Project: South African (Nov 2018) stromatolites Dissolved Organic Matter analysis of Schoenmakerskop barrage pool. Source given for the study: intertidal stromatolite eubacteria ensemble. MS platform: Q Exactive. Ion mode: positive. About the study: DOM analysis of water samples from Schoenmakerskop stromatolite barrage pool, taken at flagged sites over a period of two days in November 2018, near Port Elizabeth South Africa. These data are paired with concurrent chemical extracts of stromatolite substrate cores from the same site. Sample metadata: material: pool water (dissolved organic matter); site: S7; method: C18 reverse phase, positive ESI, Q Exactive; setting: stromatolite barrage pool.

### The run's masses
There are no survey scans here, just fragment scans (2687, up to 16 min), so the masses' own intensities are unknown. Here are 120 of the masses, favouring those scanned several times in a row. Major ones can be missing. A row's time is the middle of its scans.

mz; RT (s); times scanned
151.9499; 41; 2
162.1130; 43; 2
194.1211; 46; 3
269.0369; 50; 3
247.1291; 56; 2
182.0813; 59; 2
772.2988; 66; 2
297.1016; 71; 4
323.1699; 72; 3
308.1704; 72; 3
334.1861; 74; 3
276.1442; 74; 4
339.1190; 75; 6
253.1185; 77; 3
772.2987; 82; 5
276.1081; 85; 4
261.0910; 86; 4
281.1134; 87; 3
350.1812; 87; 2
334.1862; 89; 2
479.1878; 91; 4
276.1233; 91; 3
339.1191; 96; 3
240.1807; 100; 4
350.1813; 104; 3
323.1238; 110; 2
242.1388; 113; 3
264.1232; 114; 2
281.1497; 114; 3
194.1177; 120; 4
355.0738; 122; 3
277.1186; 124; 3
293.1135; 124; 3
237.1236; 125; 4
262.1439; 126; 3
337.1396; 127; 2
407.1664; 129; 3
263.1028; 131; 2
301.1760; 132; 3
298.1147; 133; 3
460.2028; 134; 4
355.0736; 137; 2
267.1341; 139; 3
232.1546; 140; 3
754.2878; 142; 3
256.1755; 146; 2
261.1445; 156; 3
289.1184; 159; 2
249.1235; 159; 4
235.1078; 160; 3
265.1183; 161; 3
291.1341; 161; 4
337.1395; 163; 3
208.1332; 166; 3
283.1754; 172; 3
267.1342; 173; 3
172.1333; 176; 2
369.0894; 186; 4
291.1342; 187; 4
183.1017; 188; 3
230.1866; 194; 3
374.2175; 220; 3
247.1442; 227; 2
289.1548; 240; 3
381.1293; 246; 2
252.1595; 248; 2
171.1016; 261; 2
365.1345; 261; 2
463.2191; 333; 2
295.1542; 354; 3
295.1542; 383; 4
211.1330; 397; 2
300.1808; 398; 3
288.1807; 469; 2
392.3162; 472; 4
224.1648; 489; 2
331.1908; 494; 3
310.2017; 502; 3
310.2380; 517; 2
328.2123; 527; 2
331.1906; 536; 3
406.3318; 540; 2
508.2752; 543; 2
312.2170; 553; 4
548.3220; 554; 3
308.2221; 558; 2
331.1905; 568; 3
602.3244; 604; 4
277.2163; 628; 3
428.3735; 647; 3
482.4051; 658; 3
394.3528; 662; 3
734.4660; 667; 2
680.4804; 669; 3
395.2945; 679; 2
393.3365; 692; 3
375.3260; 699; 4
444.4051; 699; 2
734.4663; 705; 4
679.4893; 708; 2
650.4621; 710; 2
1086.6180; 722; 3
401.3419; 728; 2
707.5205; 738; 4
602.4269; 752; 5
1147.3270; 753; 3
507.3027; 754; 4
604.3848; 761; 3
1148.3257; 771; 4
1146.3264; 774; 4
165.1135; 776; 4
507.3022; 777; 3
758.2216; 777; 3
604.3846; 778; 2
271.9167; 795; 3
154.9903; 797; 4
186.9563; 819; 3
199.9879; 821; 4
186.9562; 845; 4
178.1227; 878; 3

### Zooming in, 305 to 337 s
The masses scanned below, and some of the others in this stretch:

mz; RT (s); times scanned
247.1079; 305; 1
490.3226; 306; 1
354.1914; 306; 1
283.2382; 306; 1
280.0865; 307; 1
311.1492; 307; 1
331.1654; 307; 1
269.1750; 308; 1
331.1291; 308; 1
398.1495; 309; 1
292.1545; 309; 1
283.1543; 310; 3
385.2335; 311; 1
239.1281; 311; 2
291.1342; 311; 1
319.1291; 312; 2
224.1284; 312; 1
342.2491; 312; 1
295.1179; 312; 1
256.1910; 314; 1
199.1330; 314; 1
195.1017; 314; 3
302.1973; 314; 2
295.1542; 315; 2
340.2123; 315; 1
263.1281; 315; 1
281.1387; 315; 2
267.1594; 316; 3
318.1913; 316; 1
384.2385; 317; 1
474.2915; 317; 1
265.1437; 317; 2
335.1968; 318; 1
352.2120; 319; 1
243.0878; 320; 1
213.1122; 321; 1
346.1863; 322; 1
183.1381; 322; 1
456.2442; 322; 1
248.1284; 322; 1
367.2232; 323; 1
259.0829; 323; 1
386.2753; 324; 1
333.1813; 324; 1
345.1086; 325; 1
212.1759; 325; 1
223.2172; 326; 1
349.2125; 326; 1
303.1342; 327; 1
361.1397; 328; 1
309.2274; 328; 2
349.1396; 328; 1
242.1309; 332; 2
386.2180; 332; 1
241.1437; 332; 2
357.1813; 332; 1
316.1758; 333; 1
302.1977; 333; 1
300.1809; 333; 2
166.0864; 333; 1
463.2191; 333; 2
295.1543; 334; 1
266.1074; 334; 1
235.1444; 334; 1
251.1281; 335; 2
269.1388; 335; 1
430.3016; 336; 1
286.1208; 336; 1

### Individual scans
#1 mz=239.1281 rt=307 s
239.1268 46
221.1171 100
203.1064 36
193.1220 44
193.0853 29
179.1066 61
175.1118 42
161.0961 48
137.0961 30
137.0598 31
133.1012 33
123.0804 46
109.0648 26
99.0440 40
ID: The ion is C13H19O4+. (p = 1.00).
Peaks: 239.1268: C13H19O4+ precursor | 221.1171: C13H17O3+ loss of H2O | 203.1064: C13H15O2+ loss of 2 H2O | 193.1220: C12H17O2+ loss of CH2O2 | 193.0853: C11H13O3+ loss of C2H6O | 179.1066: C11H15O2+ loss of C2H4O2 | 175.1118: C12H15O+ loss of CH2O2 + H2O | 161.0961: C11H13O+ loss of C2H6O3 | 137.0961: C9H13O+ loss of C4H6O3 | 137.0598: C8H9O2+ loss of C5H10O2 | 109.0648: C7H9O+ loss of C6H10O3 | 99.0440: C5H7O2+ loss of C8H12O2

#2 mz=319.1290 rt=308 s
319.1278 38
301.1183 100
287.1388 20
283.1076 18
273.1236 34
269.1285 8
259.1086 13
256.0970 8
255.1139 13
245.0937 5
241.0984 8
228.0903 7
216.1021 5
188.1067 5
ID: C16H19N2O5+; most likely C16H18N2O5 as [M+H]+. No structure assigned. (p = 0.89).
Peaks: 319.1278: C16H19N2O5+ precursor | 301.1183: C16H17N2O4+ loss of H2O | 283.1076: C16H15N2O3+ loss of 2 H2O | 273.1236: C15H17N2O3+ loss of CH2O2 | 259.1086: C14H15N2O3+ loss of C2H4O2 | 256.0970: C15H14NO3+ loss of CH5NO2 | 216.1021: C13H14NO2+ loss of C3H5NO3 | 188.1067: C12H14NO+ loss of C4H5NO4

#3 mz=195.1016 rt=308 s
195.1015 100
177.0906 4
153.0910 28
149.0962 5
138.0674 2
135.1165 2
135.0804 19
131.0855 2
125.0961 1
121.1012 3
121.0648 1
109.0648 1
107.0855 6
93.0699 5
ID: The ion is C11H15O3+. (p = 1.00).
Peaks: 195.1015: C11H15O3+ precursor | 177.0906: C11H13O2+ loss of H2O | 153.0910: C9H13O2+ loss of C2H2O | 149.0962: C10H13O+ loss of CH2O2 | 131.0855: C10H11+ loss of CH2O2 + H2O | 125.0961: C8H13O+ loss of C3H2O2 | 121.0648: C8H9O+ loss of C3H6O2 | 109.0648: C7H9O+ loss of C4H6O2 | 107.0855: C8H11+ loss of C3H4O3 | 93.0699: C7H9+ loss of C4H6O3

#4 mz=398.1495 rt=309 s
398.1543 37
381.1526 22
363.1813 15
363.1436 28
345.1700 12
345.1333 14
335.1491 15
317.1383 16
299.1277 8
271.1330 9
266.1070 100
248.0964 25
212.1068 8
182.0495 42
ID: Tentatively 2-Methylthioribosyl-trans-zeatin, CSc1nc(NCC=C(C)CO)c2ncn(C3OC(CO)C(O)C3O)c2n1 or a related isomer (C16H23N5O5S, [M+H]+). (p = 0.50).
Peaks: 266.1070: C11H16N5OS+ loss of C5H8O4 | 248.0964: C11H14N5S+ loss of C5H10O5 | 182.0495: C6H8N5S+
Chance of each structure for C16H23N5O5S [M+H]+: 2-Methylthioribosyl-trans-zeatin, CSc1nc(NCC=C(C)CO)c2ncn(C3OC(CO)C(O)C3O)c2n1 27% | not listed 73%

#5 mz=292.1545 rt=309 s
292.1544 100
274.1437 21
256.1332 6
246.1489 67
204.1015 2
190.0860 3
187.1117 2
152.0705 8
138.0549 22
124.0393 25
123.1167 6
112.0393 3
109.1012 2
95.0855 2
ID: C16H22NO4+; most likely C16H21NO4 as [M+H]+. No structure assigned. (p = 0.98).
Peaks: 292.1544: C16H22NO4+ precursor | 274.1437: C16H20NO3+ loss of H2O | 256.1332: C16H18NO2+ loss of 2 H2O | 246.1489: C15H20NO2+ loss of CH2O2 | 152.0705: C8H10NO2+ loss of C8H12O2 | 138.0549: C7H8NO2+ loss of C9H14O2 | 124.0393: C6H6NO2+ loss of C10H16O2 | 123.1167: C9H15+ loss of C7H7NO4

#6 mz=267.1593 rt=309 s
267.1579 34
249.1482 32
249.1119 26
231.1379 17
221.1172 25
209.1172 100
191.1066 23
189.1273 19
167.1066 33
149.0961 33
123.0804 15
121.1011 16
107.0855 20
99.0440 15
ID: The ion is C15H23O4+. (p = 1.00).
Peaks: 267.1579: C15H23O4+ precursor | 249.1482: C15H21O3+ loss of H2O | 231.1379: C15H19O2+ loss of 2 H2O | 221.1172: C13H17O3+ loss of C2H6O | 209.1172: C12H17O3+ loss of C3H6O | 191.1066: C12H15O2+ loss of C3H8O2 | 189.1273: C13H17O+ loss of C2H6O3 | 167.1066: C10H15O2+ loss of C5H8O2 | 149.0961: C10H13O+ loss of C5H10O3 | 107.0855: C8H11+ loss of C7H12O4 | 99.0440: C5H7O2+ loss of C10H16O2

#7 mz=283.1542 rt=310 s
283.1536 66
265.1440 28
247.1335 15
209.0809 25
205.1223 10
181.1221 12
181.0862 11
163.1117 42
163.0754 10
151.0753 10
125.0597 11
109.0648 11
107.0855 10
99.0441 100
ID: The ion is C15H23O5+. (p = 1.00).
Peaks: 283.1536: C15H23O5+ precursor | 265.1440: C15H21O4+ loss of H2O | 247.1335: C15H19O3+ loss of 2 H2O | 209.0809: C11H13O4+ loss of C4H10O | 205.1223: C13H17O2+ loss of C2H6O3 | 181.1221: C11H17O2+ loss of C4H6O3 | 181.0862: C10H13O3+ loss of C5H10O2 | 163.1117: C11H15O+ loss of C4H8O4 | 163.0754: C10H11O2+ loss of C5H12O3 | 151.0753: C9H11O2+ loss of C6H12O3 | 125.0597: C7H9O2+ loss of C8H14O3 | 109.0648: C7H9O+ loss of C8H14O4 | 107.0855: C8H11+ loss of C7H12O5 | 99.0441: C5H7O2+ loss of C10H16O3

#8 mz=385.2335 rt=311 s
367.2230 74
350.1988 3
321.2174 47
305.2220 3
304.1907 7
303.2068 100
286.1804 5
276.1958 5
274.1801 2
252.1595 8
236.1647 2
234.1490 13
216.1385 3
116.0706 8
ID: C19H33N2O6+; most likely C19H32N2O6 as [M+H]+. No structure assigned. (p = 0.77).
Peaks: 367.2230: C19H31N2O5+ loss of H2O | 321.2174: C18H29N2O3+ loss of CH2O2 + H2O | 304.1907: C18H26NO3+ | 303.2068: C18H27N2O2+ | 286.1804: C18H24NO2+ | 276.1958: C17H26NO2+ loss of C2H7NO4 | 252.1595: C14H22NO3+ loss of C5H11NO3 | 234.1490: C14H20NO2+ loss of C5H13NO4 | 116.0706: C5H10NO2+

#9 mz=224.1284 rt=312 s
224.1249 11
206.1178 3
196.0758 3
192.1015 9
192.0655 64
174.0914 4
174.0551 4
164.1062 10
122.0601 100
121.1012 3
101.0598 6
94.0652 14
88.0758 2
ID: The ion is C12H18NO3+. (p = 0.98).
Peaks: 192.1015: C11H14NO2+ loss of CH4O | 174.0914: C11H12NO+ | 164.1062: C10H14NO+ loss of C2H4O2 | 122.0601: C7H8NO+ loss of C5H10O2 | 101.0598: C5H9O2+ loss of C7H9NO | 94.0652: C6H8N+ loss of C6H10O3

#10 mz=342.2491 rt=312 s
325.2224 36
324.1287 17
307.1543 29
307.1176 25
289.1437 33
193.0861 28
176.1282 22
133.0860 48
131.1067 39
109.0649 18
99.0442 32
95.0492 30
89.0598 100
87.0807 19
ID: Best ion formula, uncertain: C15H36NO7+. (p = 0.56).
Peaks: 325.2224: C15H33O7+ loss of NH3 | 176.1282: C8H18NO3+ | 131.1067: C7H15O2+ | 109.0649: C7H9O+ | 99.0442: C5H7O2+ | 95.0492: C6H7O+ | 89.0598: C4H9O2+ | 87.0807: C5H11O+

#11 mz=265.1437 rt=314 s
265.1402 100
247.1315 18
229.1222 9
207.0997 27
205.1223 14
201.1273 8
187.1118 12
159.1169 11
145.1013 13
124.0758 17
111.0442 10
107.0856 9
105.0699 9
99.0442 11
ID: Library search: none. Formula: undetermined. Losses from the precursor: 2 H2O to 229.1222, C2H4O2 to 205.1223, CH2O2 + H2O to 201.1273. Small ions: 159.1169 C12H15+, 111.0442 C6H7O2+, 107.0856 C8H11+, 105.0699 C8H9+, 99.0442 C5H7O2+.

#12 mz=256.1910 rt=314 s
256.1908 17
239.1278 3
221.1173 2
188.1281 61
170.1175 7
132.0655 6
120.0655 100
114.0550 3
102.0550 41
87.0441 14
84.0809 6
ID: The ion is C14H26NO3+. (p = 0.99).
Peaks: 256.1908: C14H26NO3+ precursor | 188.1281: C9H18NO3+ loss of C5H8 | 170.1175: C9H16NO2+ loss of C5H10O | 132.0655: C5H10NO3+ loss of C9H16 | 120.0655: C4H10NO3+ loss of C10H16 | 102.0550: C4H8NO2+ loss of C10H18O | 87.0441: C4H7O2+ loss of C10H19NO | 84.0809: C5H10N+ loss of C9H16O3

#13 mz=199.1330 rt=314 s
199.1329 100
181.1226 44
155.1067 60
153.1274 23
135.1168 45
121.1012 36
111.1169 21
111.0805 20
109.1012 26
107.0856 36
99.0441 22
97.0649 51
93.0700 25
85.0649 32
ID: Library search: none. Formula: undetermined. Losses from the precursor: H2O to 181.1226, CH2O2 to 153.1274, CH2O2 + H2O to 135.1168. Small ions: 155.1067 C9H15O2+, 153.1274 C10H17O+, 135.1168 C10H15+, 111.1169 C8H15+, 111.0805 C7H11O+, 109.1012 C8H13+, 107.0856 C8H11+, 99.0441 C5H7O2+, 97.0649 C6H9O+, 93.0700 C7H9+, 85.0649 C5H9O+.

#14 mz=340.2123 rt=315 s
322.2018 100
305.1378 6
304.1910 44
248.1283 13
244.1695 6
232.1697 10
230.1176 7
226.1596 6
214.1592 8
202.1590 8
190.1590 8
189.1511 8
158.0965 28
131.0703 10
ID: The ion is C18H30NO5+. (p = 0.99).
Peaks: 322.2018: C18H28NO4+ loss of H2O | 304.1910: C18H26NO3+ loss of 2 H2O | 244.1695: C16H22NO+ | 232.1697: C15H22NO+ loss of C3H8O4 | 226.1596: C16H20N+ | 214.1592: C15H20N+ | 202.1590: C14H20N+ loss of C4H10O5 | 190.1590: C13H20N+ loss of C5H10O5 | 158.0965: C11H12N+ | 131.0703: C6H11O3+

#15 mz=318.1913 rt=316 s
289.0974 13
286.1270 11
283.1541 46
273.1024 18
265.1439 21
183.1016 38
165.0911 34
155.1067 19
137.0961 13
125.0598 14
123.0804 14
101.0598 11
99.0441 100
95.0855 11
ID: C15H28NO6+; most likely C15H24O6 as [M+NH4]+. No structure assigned. (p = 0.86).
Peaks: 283.1541: C15H23O5+ loss of H2O + NH3 | 265.1439: C15H21O4+ loss of 2 H2O + NH3 | 183.1016: C10H15O3+ loss of C5H13NO3 | 165.0911: C10H13O2+ | 155.1067: C9H15O2+ loss of C6H13NO4 | 137.0961: C9H13O+ loss of C6H15NO5 | 125.0598: C7H9O2+ loss of C8H19NO4 | 101.0598: C5H9O2+ | 99.0441: C5H7O2+ | 95.0855: C7H11+

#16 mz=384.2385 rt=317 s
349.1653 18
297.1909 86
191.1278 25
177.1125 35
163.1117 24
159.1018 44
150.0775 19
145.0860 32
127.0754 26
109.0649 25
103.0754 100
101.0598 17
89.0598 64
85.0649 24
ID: C20H34NO6+; most likely C20H30O6 as [M+NH4]+. No structure assigned. (p = 0.75).
Peaks: 191.1278: C9H19O4+ loss of C11H15NO2 | 177.1125: C8H17O4+ | 163.1117: C11H15O+ | 159.1018: C8H15O3+ | 127.0754: C7H11O2+ | 109.0649: C7H9O+ | 103.0754: C5H11O2+ | 101.0598: C5H9O2+ | 89.0598: C4H9O2+ | 85.0649: C5H9O+

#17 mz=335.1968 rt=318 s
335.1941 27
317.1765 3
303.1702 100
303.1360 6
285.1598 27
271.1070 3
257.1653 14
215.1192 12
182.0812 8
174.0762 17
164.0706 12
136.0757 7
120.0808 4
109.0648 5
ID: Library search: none. Tentative formulas, best first: C18H27N2O4+, score 0.40. Losses from the precursor: CH4O to 303.1702. Small ions: 174.0762 C7H12NO4+, 136.0757 C8H10NO+.

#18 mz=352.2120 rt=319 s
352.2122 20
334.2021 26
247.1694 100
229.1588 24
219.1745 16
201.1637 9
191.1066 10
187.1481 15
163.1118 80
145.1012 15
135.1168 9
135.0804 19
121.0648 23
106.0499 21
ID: C19H30NO5+; most likely C19H29NO5 as [M+H]+. No structure assigned. (p = 0.85).
Peaks: 352.2122: C19H30NO5+ precursor | 334.2021: C19H28NO4+ loss of H2O | 247.1694: C16H23O2+ loss of C3H7NO3 | 229.1588: C16H21O+ loss of C3H9NO4 | 219.1745: C15H23O+ loss of C4H7NO4 | 201.1637: C15H21+ loss of C4H9NO5 | 191.1066: C12H15O2+ loss of C7H15NO3 | 187.1481: C14H19+ loss of C5H11NO5 | 163.1118: C11H15O+ loss of C8H15NO4 | 135.1168: C10H15+ | 121.0648: C8H9O+ | 106.0499: C3H8NO3+

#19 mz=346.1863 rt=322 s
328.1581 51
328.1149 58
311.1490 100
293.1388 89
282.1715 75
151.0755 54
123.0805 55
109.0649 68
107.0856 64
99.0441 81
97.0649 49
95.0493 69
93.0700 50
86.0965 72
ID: Best ion formula, uncertain: C16H28NO7+. (p = 0.78).
Peaks: 311.1490: C16H23O6+ loss of H2O + NH3 | 293.1388: C16H21O5+ loss of 2 H2O + NH3 | 151.0755: C9H11O2+ loss of C7H17NO5 | 109.0649: C7H9O+ | 107.0856: C8H11+ | 99.0441: C5H7O2+ | 97.0649: C6H9O+ | 95.0493: C6H7O+ | 93.0700: C7H9+ | 86.0965: C5H12N+

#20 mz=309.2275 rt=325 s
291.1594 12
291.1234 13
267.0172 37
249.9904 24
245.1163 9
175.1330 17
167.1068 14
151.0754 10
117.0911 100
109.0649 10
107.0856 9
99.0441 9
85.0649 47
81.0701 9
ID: Tentatively PPG (5), CC(O)COC(C)COC(C)COC(C)COC(C)CO or a related isomer (C15H32O6, [M+H]+). (p = 0.67).
Peaks: 175.1330: C9H19O3+ loss of C6H14O3 | 167.1068: C10H15O2+ | 151.0754: C9H11O2+ | 117.0911: C6H13O2+ loss of C9H20O4 | 109.0649: C7H9O+ | 107.0856: C8H11+ | 99.0441: C5H7O2+ | 85.0649: C5H9O+ | 81.0701: C6H9+
Chance of each structure for C15H32O6 [M+H]+: PPG (5), CC(O)COC(C)COC(C)COC(C)COC(C)CO 25% | CC(O)COCC(C)OC(C)COCC(C)OC(C)CO 3% | not listed 72%

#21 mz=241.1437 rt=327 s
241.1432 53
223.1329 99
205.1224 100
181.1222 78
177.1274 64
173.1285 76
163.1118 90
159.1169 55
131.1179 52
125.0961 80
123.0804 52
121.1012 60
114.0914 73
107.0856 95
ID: C13H21O4+; most likely C13H20O4 as [M+H]+. No structure assigned. (p = 0.84).
Peaks: 241.1432: C13H21O4+ precursor | 223.1329: C13H19O3+ loss of H2O | 205.1224: C13H17O2+ loss of 2 H2O | 181.1222: C11H17O2+ loss of C2H4O2 | 177.1274: C12H17O+ loss of CH2O2 + H2O | 163.1118: C11H15O+ loss of C2H6O3 | 159.1169: C12H15+ | 125.0961: C8H13O+ loss of C5H8O3 | 107.0856: C8H11+ loss of C5H10O4

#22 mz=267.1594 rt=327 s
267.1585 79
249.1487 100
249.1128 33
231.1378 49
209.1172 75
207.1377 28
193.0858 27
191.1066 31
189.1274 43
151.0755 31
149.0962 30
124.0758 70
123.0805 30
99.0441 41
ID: C15H23O4+; most likely C15H22O4 as [M+H]+. No structure assigned. (p = 0.76).
Peaks: 267.1585: C15H23O4+ precursor | 249.1487: C15H21O3+ loss of H2O | 231.1378: C15H19O2+ loss of 2 H2O | 209.1172: C12H17O3+ loss of C3H6O | 207.1377: C13H19O2+ loss of C2H4O2 | 193.0858: C11H13O3+ loss of C4H10O | 191.1066: C12H15O2+ loss of C3H8O2 | 189.1274: C13H17O+ loss of C2H6O3 | 151.0755: C9H11O2+ loss of C6H12O2 | 149.0962: C10H13O+ loss of C5H10O3 | 99.0441: C5H7O2+ loss of C10H16O2

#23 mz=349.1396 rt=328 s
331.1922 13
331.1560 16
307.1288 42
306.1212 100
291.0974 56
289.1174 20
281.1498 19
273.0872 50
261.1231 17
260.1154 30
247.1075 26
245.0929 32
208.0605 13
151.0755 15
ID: Best ion formula, uncertain: C17H21N2O6+. (p = 0.79).
Peaks: 307.1288: C15H19N2O5+ loss of C2H2O | 306.1212: C15H18N2O5+• | 291.0974: C14H15N2O5+ loss of C3H6O | 289.1174: C15H17N2O4+ loss of C2H4O2 | 273.0872: C14H13N2O4+ loss of C3H8O2 | 261.1231: C14H17N2O3+ loss of C3H4O3 | 260.1154: C14H16N2O3+• | 247.1075: C13H15N2O3+ loss of C4H6O3 | 245.0929: C13H13N2O3+ loss of C4H8O3 | 208.0605: C10H10NO4+ loss of C7H11NO2 | 151.0755: C9H11O2+ loss of C8H10N2O4

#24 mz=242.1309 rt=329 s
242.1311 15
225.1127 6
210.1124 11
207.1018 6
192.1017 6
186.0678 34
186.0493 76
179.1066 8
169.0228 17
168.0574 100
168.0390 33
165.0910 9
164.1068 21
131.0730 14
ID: Tentatively threo-Dihydrobupropion, CC(NC(C)(C)C)C(O)c1cccc(Cl)c1 (C13H20ClNO, [M+H]+). (p = 0.65).
Peaks: 242.1311: C13H21ClNO+ precursor | 186.0678: C9H13ClNO+ loss of C4H8 | 168.0574: C9H11ClN+ loss of C4H10O | 164.1068: C10H14NO+ loss of C3H7Cl
Chance of each structure for C13H20ClNO [M+H]+: threo-Dihydrobupropion, CC(NC(C)(C)C)C(O)c1cccc(Cl)c1 65% | not listed 35%

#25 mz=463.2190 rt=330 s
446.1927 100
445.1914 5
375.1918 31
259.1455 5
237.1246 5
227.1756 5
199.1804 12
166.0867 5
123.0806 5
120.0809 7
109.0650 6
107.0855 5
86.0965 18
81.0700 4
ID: Best ion formula, uncertain: C22H31N4O7+. (p = 0.72).
Peaks: 446.1927: C22H28N3O7+ loss of NH3 | 375.1918: C20H27N2O5+ loss of C2H4N2O2 | 227.1756: C12H23N2O2+ | 199.1804: C11H23N2O+ | 166.0867: C9H12NO2+ | 120.0809: C8H10N+ | 109.0650: C7H9O+ | 107.0855: C8H11+ | 86.0965: C5H12N+ | 81.0700: C6H9+

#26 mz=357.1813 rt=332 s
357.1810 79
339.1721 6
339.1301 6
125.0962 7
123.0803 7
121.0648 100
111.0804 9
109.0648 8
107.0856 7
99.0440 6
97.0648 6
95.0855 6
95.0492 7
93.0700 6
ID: C20H25N2O4+; most likely C20H24N2O4 as [M+H]+. No structure assigned. (p = 0.71).
Peaks: 357.1810: C20H25N2O4+ precursor | 125.0962: C8H13O+ | 121.0648: C8H9O+ | 111.0804: C7H11O+ | 109.0648: C7H9O+ | 107.0856: C8H11+ | 99.0440: C5H7O2+ | 97.0648: C6H9O+ | 95.0855: C7H11+ | 95.0492: C6H7O+ | 93.0700: C7H9+

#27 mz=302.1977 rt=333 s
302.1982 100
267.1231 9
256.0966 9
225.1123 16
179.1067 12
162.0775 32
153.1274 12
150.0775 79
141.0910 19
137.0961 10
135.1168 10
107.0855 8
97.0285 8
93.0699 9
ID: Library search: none. Formula: undetermined. Small ions: 162.0775 C7H8N5+, 153.1274 C10H17O+, 150.0775 C6H8N5+, 141.0910 C8H13O2+, 137.0961 C9H13O+, 135.1168 C10H15+, 107.0855 C8H11+, 97.0285 C5H5O2+, 93.0699 C7H9+.

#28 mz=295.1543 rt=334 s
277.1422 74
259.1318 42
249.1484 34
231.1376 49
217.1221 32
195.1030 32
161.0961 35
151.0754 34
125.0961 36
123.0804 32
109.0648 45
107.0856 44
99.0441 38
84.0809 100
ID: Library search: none. Formula: undetermined. Losses from the precursor: 2 H2O to 259.1318, CH2O2 to 249.1484, CH2O2 + H2O to 231.1376. Small ions: 151.0754 C9H11O2+, 125.0961 C8H13O+, 109.0648 C7H9O+, 107.0856 C8H11+, 99.0441 C5H7O2+, 84.0809 C5H10N+.

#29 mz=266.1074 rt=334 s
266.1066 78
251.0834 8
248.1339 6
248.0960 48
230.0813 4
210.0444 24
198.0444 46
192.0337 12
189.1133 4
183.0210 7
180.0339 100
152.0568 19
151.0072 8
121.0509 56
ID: C11H16N5OS+; most likely C11H15N5OS as [M+H]+. No structure assigned. (p = 0.79).
Peaks: 266.1066: C11H16N5OS+ precursor | 248.0960: C11H14N5S+ loss of H2O | 210.0444: C7H8N5OS+ loss of C4H8 | 198.0444: C6H8N5OS+ loss of C5H8 | 192.0337: C7H6N5S+ loss of C4H10O | 180.0339: C6H6N5S+ loss of C5H10O | 152.0568: C5H6N5O+ loss of C6H10S | 151.0072: C5H3N4S+ loss of C6H13NO | 121.0509: C5H5N4+ loss of C6H11NOS
Chance of each structure for C11H15N5OS [M+H]+: CC(C)=CCNc1nc(S(C)=O)nc2nc[nH]c12 (in silico) 12% | not listed 88%

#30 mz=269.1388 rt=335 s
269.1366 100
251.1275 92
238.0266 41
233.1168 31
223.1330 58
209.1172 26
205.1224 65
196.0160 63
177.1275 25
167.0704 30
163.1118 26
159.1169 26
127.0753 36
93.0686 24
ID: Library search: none. Formula: undetermined. Losses from the precursor: H2O to 251.1275, 2 H2O to 233.1168, CH2O2 to 223.1330, CH2O2 + H2O to 205.1224. Small ions: 167.0704 C9H11O3+, 163.1118 C11H15O+, 159.1169 C12H15+, 127.0753 C7H11O2+.

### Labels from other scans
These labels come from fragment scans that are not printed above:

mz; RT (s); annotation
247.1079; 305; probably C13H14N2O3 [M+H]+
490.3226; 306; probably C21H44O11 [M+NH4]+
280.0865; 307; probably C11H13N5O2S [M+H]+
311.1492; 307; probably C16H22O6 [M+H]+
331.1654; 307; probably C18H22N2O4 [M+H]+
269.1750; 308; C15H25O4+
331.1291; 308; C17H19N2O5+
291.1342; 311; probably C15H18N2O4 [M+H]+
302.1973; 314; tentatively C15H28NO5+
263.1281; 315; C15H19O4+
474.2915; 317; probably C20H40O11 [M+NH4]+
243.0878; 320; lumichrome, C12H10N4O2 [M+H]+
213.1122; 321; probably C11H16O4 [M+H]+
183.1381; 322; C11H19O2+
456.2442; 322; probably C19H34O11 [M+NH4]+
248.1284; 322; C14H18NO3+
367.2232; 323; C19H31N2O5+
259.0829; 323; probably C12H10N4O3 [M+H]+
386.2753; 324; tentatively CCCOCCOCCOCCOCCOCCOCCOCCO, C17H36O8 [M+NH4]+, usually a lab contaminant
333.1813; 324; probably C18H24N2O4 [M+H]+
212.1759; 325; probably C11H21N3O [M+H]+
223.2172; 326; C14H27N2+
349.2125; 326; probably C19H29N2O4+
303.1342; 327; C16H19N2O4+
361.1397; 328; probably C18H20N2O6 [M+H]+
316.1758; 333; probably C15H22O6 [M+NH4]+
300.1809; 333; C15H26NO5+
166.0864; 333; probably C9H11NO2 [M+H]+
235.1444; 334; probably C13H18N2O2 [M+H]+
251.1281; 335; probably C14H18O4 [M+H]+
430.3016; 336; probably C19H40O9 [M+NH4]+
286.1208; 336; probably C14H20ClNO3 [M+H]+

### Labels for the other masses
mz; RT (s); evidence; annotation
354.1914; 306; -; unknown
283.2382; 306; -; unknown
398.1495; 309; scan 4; tentatively 2-Methylthioribosyl-trans-zeatin or an isomer, C16H23N5O5S [M+H]+
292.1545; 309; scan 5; probably C16H21NO4 [M+H]+
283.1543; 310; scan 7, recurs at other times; C15H23O5+ (perhaps background, or a peak's tail)
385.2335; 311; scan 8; probably C19H32N2O6 [M+H]+
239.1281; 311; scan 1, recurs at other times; C13H19O4+ (perhaps background, or a peak's tail)
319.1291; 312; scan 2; probably C16H18N2O5 [M+H]+
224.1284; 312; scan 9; C12H18NO3+
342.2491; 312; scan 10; tentatively C15H36NO7+
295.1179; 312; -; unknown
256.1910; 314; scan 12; C14H26NO3+
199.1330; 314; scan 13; unknown
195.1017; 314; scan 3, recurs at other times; C11H15O3+ (perhaps background, or a peak's tail)
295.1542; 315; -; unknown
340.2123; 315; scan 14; C18H30NO5+
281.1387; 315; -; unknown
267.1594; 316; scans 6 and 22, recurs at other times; probably C15H22O4 [M+H]+ (perhaps background, or a peak's tail)
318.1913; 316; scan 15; probably C15H24O6 [M+NH4]+
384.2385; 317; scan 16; probably C20H30O6 [M+NH4]+
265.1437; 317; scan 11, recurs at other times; unknown (perhaps background, or a peak's tail)
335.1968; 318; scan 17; unknown
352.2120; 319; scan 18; probably C19H29NO5 [M+H]+
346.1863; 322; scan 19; tentatively C16H28NO7+
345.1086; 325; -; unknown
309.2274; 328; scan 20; tentatively PPG (5) or an isomer, C15H32O6 [M+H]+, usually a lab contaminant
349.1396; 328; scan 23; tentatively C17H21N2O6+
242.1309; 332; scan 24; tentatively threo-Dihydrobupropion, C13H20ClNO [M+H]+
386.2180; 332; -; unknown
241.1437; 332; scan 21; probably C13H20O4 [M+H]+
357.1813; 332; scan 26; probably C20H24N2O4 [M+H]+
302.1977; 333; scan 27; unknown
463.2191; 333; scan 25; tentatively C22H31N4O7+
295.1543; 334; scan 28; unknown
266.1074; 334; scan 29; probably C11H15N5OS [M+H]+
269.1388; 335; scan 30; unknown